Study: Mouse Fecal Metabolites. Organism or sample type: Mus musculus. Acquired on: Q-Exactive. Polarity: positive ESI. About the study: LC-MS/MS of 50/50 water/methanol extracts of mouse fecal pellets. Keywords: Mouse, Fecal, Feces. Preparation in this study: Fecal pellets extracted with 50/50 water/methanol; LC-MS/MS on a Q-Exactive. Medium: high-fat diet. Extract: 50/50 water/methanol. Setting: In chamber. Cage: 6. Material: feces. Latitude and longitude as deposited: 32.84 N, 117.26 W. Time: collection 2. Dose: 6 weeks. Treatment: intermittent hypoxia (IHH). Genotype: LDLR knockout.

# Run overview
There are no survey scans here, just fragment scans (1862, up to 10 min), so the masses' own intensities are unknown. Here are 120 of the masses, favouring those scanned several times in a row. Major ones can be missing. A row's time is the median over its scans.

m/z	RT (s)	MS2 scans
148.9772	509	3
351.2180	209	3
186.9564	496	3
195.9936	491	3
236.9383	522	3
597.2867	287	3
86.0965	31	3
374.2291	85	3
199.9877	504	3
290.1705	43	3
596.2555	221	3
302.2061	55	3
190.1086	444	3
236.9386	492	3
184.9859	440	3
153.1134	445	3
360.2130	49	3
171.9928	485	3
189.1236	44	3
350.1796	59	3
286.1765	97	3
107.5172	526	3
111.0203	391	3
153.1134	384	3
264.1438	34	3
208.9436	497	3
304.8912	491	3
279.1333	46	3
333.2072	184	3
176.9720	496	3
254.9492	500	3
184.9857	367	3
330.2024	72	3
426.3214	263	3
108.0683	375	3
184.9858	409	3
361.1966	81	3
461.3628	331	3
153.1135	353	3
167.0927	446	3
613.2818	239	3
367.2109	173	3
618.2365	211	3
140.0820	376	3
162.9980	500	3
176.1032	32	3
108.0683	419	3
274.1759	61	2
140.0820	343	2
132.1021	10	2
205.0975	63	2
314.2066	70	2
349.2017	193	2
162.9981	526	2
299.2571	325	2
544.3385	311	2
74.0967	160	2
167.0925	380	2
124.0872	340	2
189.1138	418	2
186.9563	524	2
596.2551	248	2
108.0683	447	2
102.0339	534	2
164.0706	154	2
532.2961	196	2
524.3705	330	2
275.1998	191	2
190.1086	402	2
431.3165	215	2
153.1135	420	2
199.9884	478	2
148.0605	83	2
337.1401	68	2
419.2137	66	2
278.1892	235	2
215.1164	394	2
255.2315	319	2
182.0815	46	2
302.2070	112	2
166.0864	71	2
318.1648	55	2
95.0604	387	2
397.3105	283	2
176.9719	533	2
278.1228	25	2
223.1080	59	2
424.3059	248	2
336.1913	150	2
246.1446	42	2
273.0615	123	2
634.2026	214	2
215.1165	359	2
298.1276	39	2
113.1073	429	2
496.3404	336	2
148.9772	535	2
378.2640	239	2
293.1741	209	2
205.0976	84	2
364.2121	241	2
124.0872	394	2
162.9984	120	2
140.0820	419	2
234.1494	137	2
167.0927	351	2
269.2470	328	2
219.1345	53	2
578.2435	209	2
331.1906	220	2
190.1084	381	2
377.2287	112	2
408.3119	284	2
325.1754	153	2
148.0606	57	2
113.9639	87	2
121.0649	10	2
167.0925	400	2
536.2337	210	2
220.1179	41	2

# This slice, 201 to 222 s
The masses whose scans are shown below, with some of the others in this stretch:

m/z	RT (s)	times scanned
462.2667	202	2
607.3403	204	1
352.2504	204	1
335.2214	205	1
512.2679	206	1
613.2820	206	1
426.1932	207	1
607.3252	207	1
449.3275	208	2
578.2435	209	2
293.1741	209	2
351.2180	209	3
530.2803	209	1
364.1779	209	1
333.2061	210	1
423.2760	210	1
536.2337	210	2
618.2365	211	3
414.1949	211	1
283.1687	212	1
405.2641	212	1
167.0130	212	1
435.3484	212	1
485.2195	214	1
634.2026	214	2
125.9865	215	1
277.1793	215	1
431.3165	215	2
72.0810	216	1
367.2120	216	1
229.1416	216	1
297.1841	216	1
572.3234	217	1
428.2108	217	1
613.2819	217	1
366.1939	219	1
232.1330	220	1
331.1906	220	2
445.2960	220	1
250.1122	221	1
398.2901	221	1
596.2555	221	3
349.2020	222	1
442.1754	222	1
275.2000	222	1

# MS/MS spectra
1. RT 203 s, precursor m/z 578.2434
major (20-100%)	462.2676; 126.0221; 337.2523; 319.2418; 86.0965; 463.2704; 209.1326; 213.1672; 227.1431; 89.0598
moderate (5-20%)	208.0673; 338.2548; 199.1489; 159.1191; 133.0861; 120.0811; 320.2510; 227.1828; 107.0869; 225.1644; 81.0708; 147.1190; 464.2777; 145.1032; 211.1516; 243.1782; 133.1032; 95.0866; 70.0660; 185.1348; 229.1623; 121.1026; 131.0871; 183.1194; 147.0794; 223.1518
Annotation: [M+H-H2O]+ of C26H45NO10S2; a weak lead is 3-Sulfocholyltaurine, CC(CCC(=O)NCCS(=O)(=O)O)C1CCC2C3C(O)CC4CC(OS(=O)(=O)O)CCC4(C)C3CC(O)C12C or something close to it.
Possible structures (probability): 3-Sulfocholyltaurine, CC(CCC(=O)NCCS(=O)(=O)O)C1CCC2C3C(O)CC4CC(OS(=O)(=O)O)CCC4(C)C3CC(O)C12C as [M+H-H2O]+: 0.20; CC(CCC(=O)NCCS(=O)(=O)O)C1CCC2C3C(OS(=O)(=O)O)CC4CC(O)CCC4(C)C3CC(O)C12C as [M+H-H2O]+: 0.07; CC(CCC(=O)NCCS(=O)(=O)O)C1CCC2C3C(O)C=C4CC(OS(=O)(=O)O)CCC4(C)C3CCC12C as [M+H]+: 0.06; other: 0.67
Annotated peaks: 462.2676 C22H40NO9+; 337.2523 C24H33O+; 320.2510 C24H32+•; 319.2418 C24H31+; 243.1782 C14H27OS+; 229.1623 C13H25OS+; 227.1828 C14H27S+; 227.1431 C16H19O+; 225.1644 C17H21+; 223.1518 C14H23S+; 213.1672 C13H25S+; 211.1516 C13H23S+; 209.1326 C16H17+; 199.1489 C15H19+; 185.1348 C11H21S+; 183.1194 C11H19S+; 147.0794 C10H11O+; 133.0861 C6H13O3+; 126.0221 C2H8NO3S+; 120.0811 C8H10N+; 95.0866 C7H11+; 89.0598 C4H9O2+; 86.0965 C5H12N+; 81.0708 C6H9+; 70.0660 C4H8N+

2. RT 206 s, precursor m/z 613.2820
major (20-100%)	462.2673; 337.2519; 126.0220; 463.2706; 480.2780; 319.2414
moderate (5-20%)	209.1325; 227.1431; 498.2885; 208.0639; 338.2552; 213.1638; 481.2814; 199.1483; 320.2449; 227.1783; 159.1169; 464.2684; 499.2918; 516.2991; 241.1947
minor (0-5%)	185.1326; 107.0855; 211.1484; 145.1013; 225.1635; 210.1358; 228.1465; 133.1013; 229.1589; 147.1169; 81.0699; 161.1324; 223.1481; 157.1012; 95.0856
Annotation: Comes out with scan 1, and together they fit one molecule, C26H45NO10S2, as [M+H-H2O]+ there and [M+NH4]+ here. [M+NH4]+ of C26H45NO10S2; a weak lead is 3-Sulfocholyltaurine, CC(CCC(=O)NCCS(=O)(=O)O)C1CCC2C3C(O)CC4CC(OS(=O)(=O)O)CCC4(C)C3CC(O)C12C or something close to it. Likely class: Steroids and steroid derivatives.
Possible structures for C26H45NO10S2 [M+NH4]+ (probability): 3-Sulfocholyltaurine, CC(CCC(=O)NCCS(=O)(=O)O)C1CCC2C3C(O)CC4CC(OS(=O)(=O)O)CCC4(C)C3CC(O)C12C: 0.28; CC(CCC(=O)NCCS(=O)(=O)O)C1CCC2C3C(OS(=O)(=O)O)CC4CC(O)CCC4(C)C3CC(O)C12C: 0.14; CC(CCC(=O)NCCS(=O)(=O)O)C1CCC2C3C(O)CC4CC(O)CCC4(C)C3CC(OS(=O)(=O)O)C12C (in silico): 0.03; other: 0.55
Annotated peaks: 516.2991 C26H46NO7S+; 480.2780 C22H42NO10+; 464.2684 C22H42NO7S+; 462.2673 C22H40NO9+; 241.1947 C18H25+; 227.1783 C17H23+; 227.1431 C16H19O+; 213.1638 C16H21+; 208.0639 C7H14NO4S+; 199.1483 C15H19+; 159.1169 C12H15+; 126.0220 C2H8NO3S+

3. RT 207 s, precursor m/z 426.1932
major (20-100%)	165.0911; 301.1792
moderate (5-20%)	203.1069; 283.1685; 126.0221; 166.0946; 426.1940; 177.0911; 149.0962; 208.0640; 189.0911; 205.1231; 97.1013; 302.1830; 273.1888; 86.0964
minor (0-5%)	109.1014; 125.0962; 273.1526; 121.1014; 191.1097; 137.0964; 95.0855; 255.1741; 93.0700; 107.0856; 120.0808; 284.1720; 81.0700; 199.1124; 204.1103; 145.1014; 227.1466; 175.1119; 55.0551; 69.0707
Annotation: Likely formula C21H31NO6S ([M+H]+, ion C21H32NO6S+).
Annotated peaks: 426.1940 precursor; 301.1792 C19H25O3+; 283.1685 C19H23O2+; 273.1888 C15H29O2S+; 273.1526 C14H25O3S+; 208.0640 C7H14NO4S+; 205.1231 C13H17O2+; 203.1069 C13H15O2+; 189.0911 C12H13O2+; 177.0911 C11H13O2+; 165.0911 C10H13O2+; 149.0962 C10H13O+; 126.0221 C2H8NO3S+; 125.0962 C8H13O+; 121.1014 C9H13+; 109.1014 C8H13+; 97.1013 C7H13+; 86.0964 C5H12N+

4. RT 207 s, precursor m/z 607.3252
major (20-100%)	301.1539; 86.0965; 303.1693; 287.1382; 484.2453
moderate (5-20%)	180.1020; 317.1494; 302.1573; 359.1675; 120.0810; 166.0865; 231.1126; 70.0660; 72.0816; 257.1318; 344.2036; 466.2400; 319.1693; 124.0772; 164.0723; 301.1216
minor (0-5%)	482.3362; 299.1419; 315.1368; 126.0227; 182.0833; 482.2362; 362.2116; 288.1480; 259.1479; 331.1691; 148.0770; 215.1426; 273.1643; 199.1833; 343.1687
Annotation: Small ions: 120.0810 C8H10N+, 86.0965 C5H12N+, 72.0816 C4H10N+, 70.0660 C4H8N+. Formula: undetermined. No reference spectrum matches.

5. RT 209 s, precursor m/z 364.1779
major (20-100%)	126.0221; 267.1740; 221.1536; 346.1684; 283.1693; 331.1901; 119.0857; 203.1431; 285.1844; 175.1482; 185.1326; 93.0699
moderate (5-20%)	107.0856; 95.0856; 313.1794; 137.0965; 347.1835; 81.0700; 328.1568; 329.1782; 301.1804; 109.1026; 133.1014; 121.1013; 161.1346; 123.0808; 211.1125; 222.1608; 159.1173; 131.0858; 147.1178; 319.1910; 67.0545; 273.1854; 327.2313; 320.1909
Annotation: Tentatively the lipid FA 14:2;O2 amide of taurine (C16H29NO6S, [M+H]+).
Annotated peaks: 346.1684 C16H28NO5S+; 328.1568 C16H26NO4S+; 320.1909 C15H30NO4S+; 222.1608 C14H22O2+•; 221.1536 C14H21O2+; 211.1125 C15H15O+; 203.1431 C14H19O+; 185.1326 C14H17+; 175.1482 C13H19+; 159.1173 C12H15+; 147.1178 C11H15+; 137.0965 C9H13O+; 133.1014 C10H13+; 131.0858 C10H11+; 126.0221 C2H8NO3S+; 123.0808 C8H11O+; 121.1013 C9H13+; 119.0857 C9H11+; 107.0856 C8H11+; 95.0856 C7H11+; 93.0699 C7H9+; 81.0700 C6H9+; 67.0545 C5H7+

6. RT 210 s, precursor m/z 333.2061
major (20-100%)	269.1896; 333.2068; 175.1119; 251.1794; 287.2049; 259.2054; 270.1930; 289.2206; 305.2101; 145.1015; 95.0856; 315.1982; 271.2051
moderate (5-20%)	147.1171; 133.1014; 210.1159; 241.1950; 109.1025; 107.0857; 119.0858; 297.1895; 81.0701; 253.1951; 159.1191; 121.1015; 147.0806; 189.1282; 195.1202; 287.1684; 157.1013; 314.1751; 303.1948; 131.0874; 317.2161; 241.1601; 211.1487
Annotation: Likely formula C20H28O4 ([M+H]+, ion C20H29O4+). Likely class: Prenol lipids.
Possible structures for C20H28O4 [M+H]+ (probability): CC(C)(O)c1ccc2c(c1)C(O)CC1C(C)(C(=O)O)CCCC21C: 0.05; 7beta,18-Dihydroxykaurenolide, C=C1CC23CC1CCC2C1(C)CCCC2(CO)C(=O)OC(C21)C3O: 0.04; 9-Hydroxy-15-oxokaur-16-en-19-oic acid, C=C1C(=O)C23CCC4C(C)(C(=O)O)CCCC4(C)C2(O)CCC1C3: 0.03; other: 0.88
Annotated peaks: 333.2068 precursor; 305.2101 C19H29O3+; 303.1948 C19H27O3+; 271.2051 C19H27O+; 269.1896 C19H25O+; 259.2054 C18H27O+; 253.1951 C19H25+; 251.1794 C19H23+; 241.1950 C18H25+; 241.1601 C17H21O+; 211.1487 C16H19+; 189.1282 C13H17O+; 175.1119 C12H15O+; 157.1013 C12H13+; 147.1171 C11H15+; 147.0806 C10H11O+; 145.1015 C11H13+; 133.1014 C10H13+; 121.1015 C9H13+; 119.0858 C9H11+; 107.0857 C8H11+; 95.0856 C7H11+; 81.0701 C6H9+

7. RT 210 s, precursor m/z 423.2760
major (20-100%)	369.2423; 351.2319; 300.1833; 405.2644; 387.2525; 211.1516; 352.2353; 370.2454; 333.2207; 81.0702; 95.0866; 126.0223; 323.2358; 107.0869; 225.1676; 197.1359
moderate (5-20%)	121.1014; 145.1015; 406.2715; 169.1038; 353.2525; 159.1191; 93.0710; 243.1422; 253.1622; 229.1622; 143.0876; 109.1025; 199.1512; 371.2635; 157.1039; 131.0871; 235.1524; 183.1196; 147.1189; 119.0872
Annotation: Mass differences fit H2O to 405.2644. Small ions: 145.1015 C11H13+, 121.1014 C9H13+, 95.0866 C7H11+, 93.0710 C7H9+, 81.0702 C6H9+. Formula: undetermined. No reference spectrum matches.

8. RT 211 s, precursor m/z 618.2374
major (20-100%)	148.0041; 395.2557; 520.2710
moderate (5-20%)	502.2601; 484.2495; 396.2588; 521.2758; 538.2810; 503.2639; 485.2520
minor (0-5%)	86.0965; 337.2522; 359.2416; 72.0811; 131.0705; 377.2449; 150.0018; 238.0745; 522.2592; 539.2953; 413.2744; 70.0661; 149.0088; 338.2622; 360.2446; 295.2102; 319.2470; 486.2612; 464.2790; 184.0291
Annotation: [M+Na]+ of C26H45NO10S2; a weak lead is 3-Sulfocholyltaurine, CC(CCC(=O)NCCS(=O)(=O)O)C1CCC2C3C(O)CC4CC(OS(=O)(=O)O)CCC4(C)C3CC(O)C12C or something close to it.
Possible structures for C26H45NO10S2 [M+Na]+ (probability): 3-Sulfocholyltaurine, CC(CCC(=O)NCCS(=O)(=O)O)C1CCC2C3C(O)CC4CC(OS(=O)(=O)O)CCC4(C)C3CC(O)C12C: 0.14; CC(CCC(=O)NCCS(=O)(=O)O)C1CCC2C3C(OS(=O)(=O)O)CC4CC(O)CCC4(C)C3CC(O)C12C: 0.09; CC(CCC(=O)NCCS(=O)(=O)O)C1CCC2C3C(OS(=O)(=O)O)C(O)C4CC(O)CCC4(C)C3CCC12C: 0.07; other: 0.70
Annotated peaks: 538.2810 C26H45NNaO7S+; 520.2710 C26H43NNaO6S+; 86.0965 C5H12N+

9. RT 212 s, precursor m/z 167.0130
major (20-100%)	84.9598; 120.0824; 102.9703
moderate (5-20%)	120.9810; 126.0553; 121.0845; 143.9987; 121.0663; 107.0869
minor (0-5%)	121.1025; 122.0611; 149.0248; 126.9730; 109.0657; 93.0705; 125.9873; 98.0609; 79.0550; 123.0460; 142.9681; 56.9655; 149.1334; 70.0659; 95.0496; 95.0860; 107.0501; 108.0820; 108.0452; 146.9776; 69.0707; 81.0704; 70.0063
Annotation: Reads as calcium adduct ion (CaC5H7N2O2+). A better scan would help confirm this.

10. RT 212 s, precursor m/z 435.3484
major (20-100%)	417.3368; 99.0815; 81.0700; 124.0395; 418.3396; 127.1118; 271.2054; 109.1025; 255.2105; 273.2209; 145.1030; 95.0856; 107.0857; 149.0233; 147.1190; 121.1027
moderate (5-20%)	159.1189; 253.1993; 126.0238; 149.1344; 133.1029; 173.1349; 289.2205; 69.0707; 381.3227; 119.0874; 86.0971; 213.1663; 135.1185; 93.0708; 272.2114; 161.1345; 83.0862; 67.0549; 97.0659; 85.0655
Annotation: Mass differences fit H2O to 417.3368. Small ions: 107.0857 C8H11+, 99.0815 C6H11O+, 97.0659 C6H9O+, 95.0856 C7H11+, 93.0708 C7H9+, 86.0971 C5H12N+, 85.0655 C5H9O+, 83.0862 C6H11+, 81.0700 C6H9+, 69.0707 C5H9+, 67.0549 C5H7+. Formula: undetermined. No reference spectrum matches.

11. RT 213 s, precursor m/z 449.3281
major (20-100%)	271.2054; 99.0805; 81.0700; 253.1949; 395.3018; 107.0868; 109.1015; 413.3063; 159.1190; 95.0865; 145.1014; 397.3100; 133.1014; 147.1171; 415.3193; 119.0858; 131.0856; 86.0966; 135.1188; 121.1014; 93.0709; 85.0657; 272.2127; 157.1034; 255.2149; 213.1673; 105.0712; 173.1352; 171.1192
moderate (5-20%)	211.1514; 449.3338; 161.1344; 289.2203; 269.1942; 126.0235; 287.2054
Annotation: Mass differences fit 2 H2O to 413.3063. Small ions: 147.1171 C11H15+, 145.1014 C11H13+, 133.1014 C10H13+, 131.0856 C10H11+, 121.1014 C9H13+, 119.0858 C9H11+, 109.1015 C8H13+, 95.0865 C7H11+, 93.0709 C7H9+, 86.0966 C5H12N+, 85.0657 C5H9O+, 81.0700 C6H9+. Formula: undetermined. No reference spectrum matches.

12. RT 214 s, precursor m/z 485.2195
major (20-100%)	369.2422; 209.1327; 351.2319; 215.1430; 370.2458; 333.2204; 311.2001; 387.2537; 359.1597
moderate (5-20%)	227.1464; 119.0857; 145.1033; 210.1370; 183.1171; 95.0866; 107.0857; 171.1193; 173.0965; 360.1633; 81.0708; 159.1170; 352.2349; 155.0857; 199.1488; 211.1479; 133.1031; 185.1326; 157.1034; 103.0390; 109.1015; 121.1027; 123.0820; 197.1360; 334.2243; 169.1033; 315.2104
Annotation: Likely formula C24H36O8S ([M+H]+, ion C24H37O8S+).
Annotated peaks: 387.2537 C24H35O4+; 311.2001 C21H27O2+; 227.1464 C13H23OS+; 215.1430 C15H19O+; 211.1479 C16H19+; 209.1327 C16H17+; 199.1488 C15H19+; 197.1360 C12H21S+; 185.1326 C14H17+; 183.1171 C14H15+; 173.0965 C12H13O+; 171.1193 C10H19S+; 159.1170 C12H15+; 155.0857 C12H11+; 119.0857 C9H11+; 109.1015 C8H13+; 107.0857 C8H11+; 103.0390 C4H7O3+; 95.0866 C7H11+; 81.0708 C6H9+

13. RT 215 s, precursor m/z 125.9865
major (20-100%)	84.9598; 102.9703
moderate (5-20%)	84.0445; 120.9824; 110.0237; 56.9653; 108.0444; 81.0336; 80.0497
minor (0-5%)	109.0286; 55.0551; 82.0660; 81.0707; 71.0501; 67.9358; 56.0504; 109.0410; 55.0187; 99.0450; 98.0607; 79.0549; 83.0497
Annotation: Reads as calcium adduct ion (CaC3H4NO2+).

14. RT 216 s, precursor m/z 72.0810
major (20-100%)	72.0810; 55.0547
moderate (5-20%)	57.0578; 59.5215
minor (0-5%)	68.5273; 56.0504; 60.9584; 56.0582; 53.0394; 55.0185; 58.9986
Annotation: Ion formula C4H10N+; adduct and structure open.
Annotated peaks: 72.0810 precursor; 56.0504 C3H6N+; 55.0547 C4H7+

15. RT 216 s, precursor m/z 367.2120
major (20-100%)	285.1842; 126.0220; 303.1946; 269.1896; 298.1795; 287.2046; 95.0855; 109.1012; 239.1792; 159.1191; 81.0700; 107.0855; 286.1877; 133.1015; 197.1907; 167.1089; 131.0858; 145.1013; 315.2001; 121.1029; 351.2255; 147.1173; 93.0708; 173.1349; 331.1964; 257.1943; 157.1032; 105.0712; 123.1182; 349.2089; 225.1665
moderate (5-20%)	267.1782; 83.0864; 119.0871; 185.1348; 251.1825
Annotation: Likely formula C20H30O6 ([M+H]+, ion C20H31O6+).

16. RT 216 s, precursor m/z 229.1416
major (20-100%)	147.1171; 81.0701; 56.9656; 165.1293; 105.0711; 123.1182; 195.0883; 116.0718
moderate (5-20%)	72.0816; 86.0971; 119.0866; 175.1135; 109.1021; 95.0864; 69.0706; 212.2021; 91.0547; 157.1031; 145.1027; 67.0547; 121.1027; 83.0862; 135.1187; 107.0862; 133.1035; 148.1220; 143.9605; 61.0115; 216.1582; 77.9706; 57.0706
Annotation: Small ions: 86.0971 C5H12N+, 72.0816 C4H10N+, 57.0706 C4H9+. Formula: undetermined. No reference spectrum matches.

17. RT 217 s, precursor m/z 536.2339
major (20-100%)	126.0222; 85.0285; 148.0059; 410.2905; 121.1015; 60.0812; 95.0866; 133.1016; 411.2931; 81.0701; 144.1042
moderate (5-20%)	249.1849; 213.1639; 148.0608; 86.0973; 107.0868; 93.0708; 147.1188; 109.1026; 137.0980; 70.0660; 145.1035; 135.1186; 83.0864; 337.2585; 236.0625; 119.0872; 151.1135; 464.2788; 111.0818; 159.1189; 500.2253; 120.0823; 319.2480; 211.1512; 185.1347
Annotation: Small ions: 133.1016 C10H13+, 121.1015 C9H13+, 95.0866 C7H11+, 93.0708 C7H9+, 86.0973 C5H12N+, 85.0285 C4H5O2+, 83.0864 C6H11+, 81.0701 C6H9+, 70.0660 C4H8N+, 60.0812 C3H10N+. Formula: undetermined. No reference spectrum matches.

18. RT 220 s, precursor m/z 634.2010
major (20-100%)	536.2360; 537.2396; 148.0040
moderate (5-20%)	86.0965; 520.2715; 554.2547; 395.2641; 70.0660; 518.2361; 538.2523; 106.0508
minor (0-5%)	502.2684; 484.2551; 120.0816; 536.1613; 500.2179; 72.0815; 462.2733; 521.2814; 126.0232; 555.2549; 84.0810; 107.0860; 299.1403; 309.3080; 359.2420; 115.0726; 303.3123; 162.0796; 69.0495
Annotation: Small ions: 106.0508 C3H8NO3+, 86.0965 C5H12N+, 70.0660 C4H8N+. Formula: undetermined. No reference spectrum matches.

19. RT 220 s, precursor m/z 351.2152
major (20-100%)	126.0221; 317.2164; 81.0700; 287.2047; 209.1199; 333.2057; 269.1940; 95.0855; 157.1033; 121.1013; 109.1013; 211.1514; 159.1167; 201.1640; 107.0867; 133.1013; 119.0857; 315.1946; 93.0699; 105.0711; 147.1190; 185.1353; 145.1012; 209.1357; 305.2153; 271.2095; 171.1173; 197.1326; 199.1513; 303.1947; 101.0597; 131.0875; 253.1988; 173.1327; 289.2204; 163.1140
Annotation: Likely formula C20H30O5 ([M+H]+, ion C20H31O5+). Some main peaks are unassigned, so the spectrum may be mixed.

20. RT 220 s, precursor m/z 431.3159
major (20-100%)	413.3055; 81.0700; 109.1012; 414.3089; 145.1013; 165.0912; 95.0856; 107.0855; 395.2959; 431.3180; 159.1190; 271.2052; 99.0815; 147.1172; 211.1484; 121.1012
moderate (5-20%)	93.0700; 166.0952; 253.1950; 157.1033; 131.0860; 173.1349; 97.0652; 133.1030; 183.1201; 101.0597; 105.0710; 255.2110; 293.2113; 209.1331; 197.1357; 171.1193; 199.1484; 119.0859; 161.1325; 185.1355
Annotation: Ion formula C27H43O4+; adduct and structure open. A better scan would help confirm this.
Annotated peaks: 431.3180 precursor; 413.3055 C27H41O3+; 395.2959 C27H39O2+; 293.2113 C18H29O3+; 271.2052 C19H27O+; 255.2110 C19H27+; 253.1950 C19H25+; 211.1484 C16H19+; 209.1331 C16H17+; 199.1484 C15H19+; 165.0912 C10H13O2+; 161.1325 C12H17+; 147.1172 C11H15+; 145.1013 C11H13+; 131.0860 C10H11+; 121.1012 C9H13+; 119.0859 C9H11+; 109.1012 C8H13+; 107.0855 C8H11+; 105.0710 C8H9+; 101.0597 C5H9O2+; 99.0815 C6H11O+; 97.0652 C6H9O+; 95.0856 C7H11+; 93.0700 C7H9+; 81.0700 C6H9+

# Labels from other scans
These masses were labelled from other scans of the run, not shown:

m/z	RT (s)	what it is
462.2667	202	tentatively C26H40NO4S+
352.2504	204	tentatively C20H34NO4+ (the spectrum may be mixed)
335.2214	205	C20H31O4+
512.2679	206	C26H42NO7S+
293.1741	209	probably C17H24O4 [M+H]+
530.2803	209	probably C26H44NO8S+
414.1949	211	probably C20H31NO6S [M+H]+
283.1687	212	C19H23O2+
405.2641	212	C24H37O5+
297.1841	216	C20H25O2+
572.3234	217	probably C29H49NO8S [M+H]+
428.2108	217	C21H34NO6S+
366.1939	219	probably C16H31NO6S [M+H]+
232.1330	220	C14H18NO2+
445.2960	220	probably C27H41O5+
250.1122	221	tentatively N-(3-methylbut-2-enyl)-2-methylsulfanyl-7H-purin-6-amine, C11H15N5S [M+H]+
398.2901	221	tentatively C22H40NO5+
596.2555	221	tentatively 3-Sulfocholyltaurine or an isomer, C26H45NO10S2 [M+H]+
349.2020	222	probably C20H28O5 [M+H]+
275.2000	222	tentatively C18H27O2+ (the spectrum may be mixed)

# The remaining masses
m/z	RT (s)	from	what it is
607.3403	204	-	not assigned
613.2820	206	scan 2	tentatively 3-Sulfocholyltaurine or an isomer, C26H45NO10S2 [M+NH4]+
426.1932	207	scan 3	probably C21H31NO6S [M+H]+
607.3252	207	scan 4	not assigned
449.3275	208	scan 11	not assigned
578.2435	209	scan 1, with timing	probably [M+H-H2O]+ of the molecule that gives 613.2820 (tentatively 3-Sulfocholyltaurine or an isomer)
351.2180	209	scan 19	probably C20H30O5 [M+H]+ (the spectrum may be mixed)
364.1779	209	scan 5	tentatively FA 14:2;O2 amide of taurine, C16H29NO6S [M+H]+
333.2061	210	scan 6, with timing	probably [M+H-H2O]+ of the molecule that gives 351.2180 (C20H30O5)
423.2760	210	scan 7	not assigned
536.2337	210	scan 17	not assigned
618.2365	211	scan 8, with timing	probably [M+Na]+ of the molecule that gives 613.2820 (tentatively 3-Sulfocholyltaurine or an isomer)
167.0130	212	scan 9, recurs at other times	probably a calcium adduct ion (perhaps background, or a peak's tail)
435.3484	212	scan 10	not assigned
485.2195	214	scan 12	probably C24H36O8S [M+H]+
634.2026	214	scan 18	not assigned
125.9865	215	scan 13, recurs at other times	probably a calcium adduct ion (perhaps background, or a peak's tail)
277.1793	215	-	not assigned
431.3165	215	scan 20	probably C27H43O4+
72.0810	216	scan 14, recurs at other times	C4H10N+ (perhaps background, or a peak's tail)
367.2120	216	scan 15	probably C20H30O6 [M+H]+
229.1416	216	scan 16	not assigned
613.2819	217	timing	probably [M+NH4]+ of the molecule that gives 596.2555 (tentatively 3-Sulfocholyltaurine or an isomer)
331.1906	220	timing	probably [M+H-2H2O]+ of the molecule that gives 367.2120 (C20H30O6)
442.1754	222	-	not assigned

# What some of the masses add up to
- At 206 s, 3 masses probably come from one molecule, tentatively 3-Sulfocholyltaurine or an isomer (C26H45NO10S2): 613.2820 [M+NH4]+, 618.2365 [M+Na]+ and 578.2435 [M+H-H2O]+.
- At 209 s, 2 masses probably come from one molecule, C20H30O5: 351.2180 [M+H]+ and 333.2061 [M+H-H2O]+.
- At 216 s, 2 masses probably come from one molecule, C20H30O6: 367.2120 [M+H]+ and 331.1906 [M+H-2H2O]+.
- At 221 s, 2 masses probably come from one molecule, tentatively 3-Sulfocholyltaurine or an isomer (C26H45NO10S2): 596.2555 [M+H]+ and 613.2819 [M+NH4]+.